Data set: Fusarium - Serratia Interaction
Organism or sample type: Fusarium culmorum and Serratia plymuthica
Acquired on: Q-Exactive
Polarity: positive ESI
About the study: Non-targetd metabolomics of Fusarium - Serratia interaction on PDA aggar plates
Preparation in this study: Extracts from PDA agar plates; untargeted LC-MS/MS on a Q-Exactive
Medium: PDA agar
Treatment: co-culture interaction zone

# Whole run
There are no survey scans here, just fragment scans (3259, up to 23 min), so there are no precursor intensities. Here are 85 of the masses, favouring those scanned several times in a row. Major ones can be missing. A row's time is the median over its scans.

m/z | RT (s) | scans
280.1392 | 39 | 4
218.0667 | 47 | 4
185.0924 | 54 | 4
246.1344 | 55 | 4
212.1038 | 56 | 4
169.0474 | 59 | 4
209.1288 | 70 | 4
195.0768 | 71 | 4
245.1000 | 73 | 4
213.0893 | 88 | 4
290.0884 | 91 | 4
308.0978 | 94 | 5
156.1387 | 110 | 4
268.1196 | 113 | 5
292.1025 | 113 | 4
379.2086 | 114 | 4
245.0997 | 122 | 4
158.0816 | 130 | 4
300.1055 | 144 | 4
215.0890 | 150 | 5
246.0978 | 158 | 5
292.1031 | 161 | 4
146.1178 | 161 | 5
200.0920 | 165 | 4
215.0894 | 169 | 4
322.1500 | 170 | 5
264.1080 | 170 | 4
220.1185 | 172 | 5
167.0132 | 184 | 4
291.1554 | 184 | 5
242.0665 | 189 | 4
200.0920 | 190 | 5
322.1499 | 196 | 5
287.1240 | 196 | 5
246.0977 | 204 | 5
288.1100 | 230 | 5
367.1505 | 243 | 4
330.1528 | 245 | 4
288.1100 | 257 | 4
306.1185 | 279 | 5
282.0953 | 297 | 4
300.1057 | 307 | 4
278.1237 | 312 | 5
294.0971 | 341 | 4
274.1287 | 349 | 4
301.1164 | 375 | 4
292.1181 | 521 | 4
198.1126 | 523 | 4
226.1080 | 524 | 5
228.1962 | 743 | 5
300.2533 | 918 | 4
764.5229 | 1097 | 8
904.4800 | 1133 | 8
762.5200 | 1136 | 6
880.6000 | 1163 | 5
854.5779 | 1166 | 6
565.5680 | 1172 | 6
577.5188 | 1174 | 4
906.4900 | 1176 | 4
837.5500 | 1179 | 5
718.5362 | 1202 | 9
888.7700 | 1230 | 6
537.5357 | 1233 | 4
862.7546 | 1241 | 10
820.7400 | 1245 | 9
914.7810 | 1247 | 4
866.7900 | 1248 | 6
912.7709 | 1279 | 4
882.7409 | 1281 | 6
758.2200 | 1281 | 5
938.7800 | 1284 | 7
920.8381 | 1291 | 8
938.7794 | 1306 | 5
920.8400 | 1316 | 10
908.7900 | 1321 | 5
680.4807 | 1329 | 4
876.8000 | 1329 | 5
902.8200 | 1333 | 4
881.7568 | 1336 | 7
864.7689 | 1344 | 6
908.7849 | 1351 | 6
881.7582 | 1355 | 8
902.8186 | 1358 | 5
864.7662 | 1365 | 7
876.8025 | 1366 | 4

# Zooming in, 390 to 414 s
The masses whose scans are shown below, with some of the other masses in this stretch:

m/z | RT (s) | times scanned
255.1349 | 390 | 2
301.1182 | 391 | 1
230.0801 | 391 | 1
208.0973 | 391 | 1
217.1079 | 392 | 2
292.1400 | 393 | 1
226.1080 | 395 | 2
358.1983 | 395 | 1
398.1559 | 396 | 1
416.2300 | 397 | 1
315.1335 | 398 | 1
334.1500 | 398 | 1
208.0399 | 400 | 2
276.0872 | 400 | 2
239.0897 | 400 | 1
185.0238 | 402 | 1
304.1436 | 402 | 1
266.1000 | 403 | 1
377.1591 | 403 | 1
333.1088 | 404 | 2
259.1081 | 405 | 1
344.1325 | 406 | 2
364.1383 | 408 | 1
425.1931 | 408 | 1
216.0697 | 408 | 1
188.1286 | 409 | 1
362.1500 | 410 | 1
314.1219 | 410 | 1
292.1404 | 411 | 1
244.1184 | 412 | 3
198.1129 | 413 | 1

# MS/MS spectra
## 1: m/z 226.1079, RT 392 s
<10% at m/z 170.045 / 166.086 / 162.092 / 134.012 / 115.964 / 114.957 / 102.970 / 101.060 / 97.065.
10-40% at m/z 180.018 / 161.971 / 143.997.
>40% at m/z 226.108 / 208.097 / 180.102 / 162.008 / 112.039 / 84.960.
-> Likely formula C11H15NO4 ([M+H]+, ion C11H16NO4+). This scan alone may not settle the call.
Peak assignments: 101.060: C5H9O2+; 112.039: C5H6NO2+; 180.102: C10H14NO2+ (loss of CH2O2); 208.097: C11H14NO3+ (loss of H2O); 226.108: precursor

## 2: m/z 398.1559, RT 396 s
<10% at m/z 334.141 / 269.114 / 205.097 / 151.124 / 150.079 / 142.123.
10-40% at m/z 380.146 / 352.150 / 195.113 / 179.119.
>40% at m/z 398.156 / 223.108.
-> Precursor loses H2O to 380.146, CH2O2 to 352.150. Ranked ion formulas (unconfirmed): C17H24N3O8+ 0.83. The first would be C17H23N3O8 as [M+H]+. Assuming C17H24N3O8+: assigned ions: 380.146 C17H22N3O7+, 352.150 C16H22N3O6+, 334.141 C16H20N3O5+, 223.108 C11H15N2O3+, 195.113 C10H15N2O2+, 179.119 C10H15N2O+, 142.123 C8H16NO+.

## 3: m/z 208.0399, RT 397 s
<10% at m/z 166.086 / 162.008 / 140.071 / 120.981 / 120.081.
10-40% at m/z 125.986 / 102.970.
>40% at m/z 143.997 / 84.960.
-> Likely calcium adduct ion: CaC7H10N3O2+.

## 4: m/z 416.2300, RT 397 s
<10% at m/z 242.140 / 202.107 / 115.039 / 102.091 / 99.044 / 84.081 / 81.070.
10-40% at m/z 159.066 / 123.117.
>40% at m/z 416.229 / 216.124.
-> Likely formula C20H33NO8 ([M+H]+, ion C20H34NO8+).
Peak assignments: 81.070: C6H9+; 84.081: C5H10N+; 99.044: C5H7O2+; 102.091: C5H12NO+; 115.039: C5H7O3+; 123.117: C9H15+; 159.066: C7H11O4+; 216.124: C10H18NO4+; 416.229: precursor
Chance of each structure for C20H33NO8 [M+H]+: COC(=O)CCC(=O)OCCN1C(C)(C)CC(OC(=O)CCC(=O)O)CC1(C)C (in silico) 13%; other 87%

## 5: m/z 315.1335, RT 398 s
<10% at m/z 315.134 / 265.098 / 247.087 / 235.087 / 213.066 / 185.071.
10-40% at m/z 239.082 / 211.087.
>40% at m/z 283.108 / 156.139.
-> Tentative composition C17H19N2O4+.
Peak assignments: 185.071: C11H9N2O+; 211.087: C13H11N2O+; 239.082: C14H11N2O2+ (loss of C3H8O2); 247.087: C16H11N2O+; 283.108: C16H15N2O3+ (loss of CH4O); 315.134: precursor

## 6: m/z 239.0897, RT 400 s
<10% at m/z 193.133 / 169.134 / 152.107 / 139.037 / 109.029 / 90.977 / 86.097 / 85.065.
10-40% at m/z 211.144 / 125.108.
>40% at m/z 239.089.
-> Tentative composition C10H16NaO5+. Another ion of the same compound would help confirm this.

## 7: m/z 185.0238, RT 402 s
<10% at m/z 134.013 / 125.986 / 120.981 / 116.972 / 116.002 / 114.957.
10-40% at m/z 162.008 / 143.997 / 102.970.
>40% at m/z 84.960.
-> Likely calcium adduct ion: CaC5H9N2O3+.

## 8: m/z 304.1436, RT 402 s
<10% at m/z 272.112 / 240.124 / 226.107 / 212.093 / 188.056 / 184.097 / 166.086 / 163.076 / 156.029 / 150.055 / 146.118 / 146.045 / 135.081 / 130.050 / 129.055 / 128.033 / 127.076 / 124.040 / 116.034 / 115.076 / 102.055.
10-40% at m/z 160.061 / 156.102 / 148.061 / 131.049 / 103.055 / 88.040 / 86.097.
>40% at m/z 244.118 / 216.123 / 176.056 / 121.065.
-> Fragments with one fitting formula: 103.055 C8H7+, 88.040 C3H6NO2+, 86.097 C5H12N+. Commonly read as 86.097 (leucine or isoleucine immonium), though other structures fit.

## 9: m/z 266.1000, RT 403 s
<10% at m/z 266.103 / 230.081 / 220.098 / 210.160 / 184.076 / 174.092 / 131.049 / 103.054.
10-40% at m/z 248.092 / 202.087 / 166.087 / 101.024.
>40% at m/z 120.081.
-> Tentative composition C11H17NNaO5+. Another ion of the same compound would help confirm this.
Peak assignments: 101.024: C4H5O3+; 120.081: C8H10N+; 131.049: C9H7O+; 166.087: C9H12NO2+; 266.103: precursor

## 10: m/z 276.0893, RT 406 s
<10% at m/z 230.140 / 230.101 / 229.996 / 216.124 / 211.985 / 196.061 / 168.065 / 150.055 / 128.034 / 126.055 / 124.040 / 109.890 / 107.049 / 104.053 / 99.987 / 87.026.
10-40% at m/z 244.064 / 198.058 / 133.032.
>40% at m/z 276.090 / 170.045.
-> Likely calcium adduct ion: CaC11H16N4O2+.

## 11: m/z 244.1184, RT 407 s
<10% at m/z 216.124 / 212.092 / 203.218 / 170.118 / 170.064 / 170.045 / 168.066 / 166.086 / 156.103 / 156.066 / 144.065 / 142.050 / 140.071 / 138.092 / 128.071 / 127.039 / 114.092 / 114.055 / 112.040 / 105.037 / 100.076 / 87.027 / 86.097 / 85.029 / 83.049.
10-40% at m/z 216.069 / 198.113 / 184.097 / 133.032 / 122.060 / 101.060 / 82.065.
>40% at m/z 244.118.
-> Tentative composition C11H18NO5+. This scan alone may not settle the call.
Peak assignments: 82.065: C5H8N+; 85.029: C4H5O2+; 86.097: C5H12N+; 100.076: C5H10NO+; 101.060: C5H9O2+; 114.055: C5H8NO2+; 122.060: C7H8NO+; 127.039: C6H7O3+; 128.071: C6H10NO2+; 138.092: C8H12NO+; 140.071: C7H10NO2+; 142.050: C6H8NO3+; 156.066: C7H10NO3+ (loss of C4H8O2); 156.103: C8H14NO2+ (loss of C3H4O3); 166.086: C9H12NO2+ (loss of C2H6O3); 168.066: C8H10NO3+ (loss of C3H8O2); 170.045: C7H8NO4+ (loss of C4H10O); 184.097: C9H14NO3+ (loss of C2H4O2); 198.113: C10H16NO3+ (loss of CH2O2); 212.092: C10H14NO4+ (loss of CH4O); 216.124: C10H18NO4+ (loss of CO); 244.118: precursor

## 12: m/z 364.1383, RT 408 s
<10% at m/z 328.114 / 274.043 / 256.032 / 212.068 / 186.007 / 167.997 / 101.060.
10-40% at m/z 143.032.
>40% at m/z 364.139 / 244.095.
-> Likely formula C16H23NO7 ([M+Na]+, ion C16H23NNaO7+). This scan alone may not settle the call.
Peak assignments: 143.032: C4H8NaO4+; 212.068: C11H11NNaO2+; 244.095: C12H15NNaO3+; 364.139: precursor
Chance of each structure for C16H23NO7 [M+Na]+: COc1cc(C=CCNC(C=O)C(O)C(O)C(O)CO)ccc1O 26%; COC(=O)C(Cc1ccccc1)NC(C=O)C(O)C(O)C(O)CO (in silico) 8%; other 66%

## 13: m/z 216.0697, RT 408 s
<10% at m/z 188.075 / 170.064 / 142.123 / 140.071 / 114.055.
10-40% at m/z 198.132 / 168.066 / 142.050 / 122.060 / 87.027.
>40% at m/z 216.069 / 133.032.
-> Likely formula C9H13NO3S ([M+H]+, ion C9H14NO3S+). Class: Carboxylic acids and derivatives.
Peak assignments: 87.027: C4H7S+; 114.055: C5H8NO2+; 122.060: C7H8NO+ (loss of C2H6O2S); 133.032: C5H9O2S+ (loss of C4H5NO); 140.071: C7H10NO2+ (loss of C2H4OS); 142.050: C6H8NO3+ (loss of C3H6S); 168.066: C8H10NO3+ (loss of CH4S); 170.064: C8H12NOS+ (loss of CH2O2); 216.069: precursor
Chance of each structure for C9H13NO3S [M+H]+: 2-(but-2-ynoylamino)-4-methylsulfanylbutanoic acid, CC#CC(=O)NC(CCSC)C(=O)O 18%; 2-(furan-2-ylamino)-4-methylsulfanylbutanoic acid, CSCCC(Nc1ccco1)C(=O)O 13%; other 69%

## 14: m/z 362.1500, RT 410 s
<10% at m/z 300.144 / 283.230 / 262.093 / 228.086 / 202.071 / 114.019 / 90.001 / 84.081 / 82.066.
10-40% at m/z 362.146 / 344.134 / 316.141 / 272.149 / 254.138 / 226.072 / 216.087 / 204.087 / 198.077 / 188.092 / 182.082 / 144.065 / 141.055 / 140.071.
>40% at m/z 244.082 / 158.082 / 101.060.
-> Fragments with one fitting formula: 158.082 C7H12NO3+, 144.065 C6H10NO3+, 141.055 C7H9O3+, 114.019 C4H4NO3+, 84.081 C5H10N+, 82.066 C5H8N+.

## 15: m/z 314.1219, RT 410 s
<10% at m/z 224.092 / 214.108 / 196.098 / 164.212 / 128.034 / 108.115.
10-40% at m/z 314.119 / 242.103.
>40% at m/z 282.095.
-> Precursor loses CH4O to 282.095. Ranked ion formulas (unconfirmed): C12H21NNaO7+ 0.17.

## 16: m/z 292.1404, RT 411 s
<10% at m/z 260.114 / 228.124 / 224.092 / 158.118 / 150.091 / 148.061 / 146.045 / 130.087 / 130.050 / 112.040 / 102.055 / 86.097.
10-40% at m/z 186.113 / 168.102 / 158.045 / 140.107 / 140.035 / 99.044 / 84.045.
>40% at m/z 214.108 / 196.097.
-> Ranked ion formulas (unconfirmed): C12H22NO7+ 0.55. Assuming C12H22NO7+: fragment formulas: 260.114 C11H18NO6+, 214.108 C10H16NO4+, 196.097 C10H14NO3+, 186.113 C9H16NO3+, 168.102 C9H14NO2+, 158.045 C6H8NO4+, 150.091 C9H12NO+, 99.044 C5H7O2+.

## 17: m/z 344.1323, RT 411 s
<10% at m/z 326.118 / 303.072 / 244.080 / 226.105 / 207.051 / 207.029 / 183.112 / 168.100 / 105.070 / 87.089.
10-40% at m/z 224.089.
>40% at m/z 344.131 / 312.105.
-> Likely formula C13H23NO8 ([M+Na]+, ion C13H23NNaO8+). This scan alone may not settle the call.
Peak assignments: 105.070: C8H9+; 168.100: C7H15NNaO2+; 224.089: C9H15NNaO4+; 226.105: C9H17NNaO4+; 312.105: C12H19NNaO7+ (loss of CH4O); 344.131: precursor

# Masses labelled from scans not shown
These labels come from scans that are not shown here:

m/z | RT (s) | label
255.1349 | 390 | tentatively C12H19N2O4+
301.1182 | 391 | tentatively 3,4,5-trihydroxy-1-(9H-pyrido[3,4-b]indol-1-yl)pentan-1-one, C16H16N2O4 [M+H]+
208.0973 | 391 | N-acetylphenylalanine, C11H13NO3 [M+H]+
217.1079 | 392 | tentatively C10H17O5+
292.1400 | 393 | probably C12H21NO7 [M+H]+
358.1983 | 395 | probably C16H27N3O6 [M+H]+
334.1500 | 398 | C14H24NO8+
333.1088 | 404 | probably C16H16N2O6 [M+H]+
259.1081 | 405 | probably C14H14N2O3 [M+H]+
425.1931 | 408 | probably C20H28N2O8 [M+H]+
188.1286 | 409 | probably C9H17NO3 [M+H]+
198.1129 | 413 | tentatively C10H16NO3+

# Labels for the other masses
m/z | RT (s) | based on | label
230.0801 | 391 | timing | probably [M+Na]+ of the molecule that gives 208.0973 (N-acetylphenylalanine)
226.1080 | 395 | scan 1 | probably C11H15NO4 [M+H]+
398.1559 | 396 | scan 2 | unknown
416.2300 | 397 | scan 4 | probably C20H33NO8 [M+H]+
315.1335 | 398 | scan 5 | tentatively C17H19N2O4+
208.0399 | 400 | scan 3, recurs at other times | probably a calcium adduct ion (perhaps background, or a peak's tail)
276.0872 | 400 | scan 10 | probably a calcium adduct ion
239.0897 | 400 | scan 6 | tentatively C10H16NaO5+
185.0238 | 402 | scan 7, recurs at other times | probably a calcium adduct ion (perhaps background, or a peak's tail)
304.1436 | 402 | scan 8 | unknown
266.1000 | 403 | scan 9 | tentatively C11H17NNaO5+
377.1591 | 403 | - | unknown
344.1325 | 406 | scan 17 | probably C13H23NO8 [M+Na]+
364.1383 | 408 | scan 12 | probably C16H23NO7 [M+Na]+
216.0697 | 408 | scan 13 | probably C9H13NO3S [M+H]+
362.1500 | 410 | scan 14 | unknown
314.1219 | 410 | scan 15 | unknown
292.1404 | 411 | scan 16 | unknown
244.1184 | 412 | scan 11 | tentatively C11H18NO5+

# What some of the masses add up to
- At 391 s, 2 masses probably come from one molecule, N-acetylphenylalanine (C11H13NO3): 208.0973 [M+H]+ and 230.0801 [M+Na]+.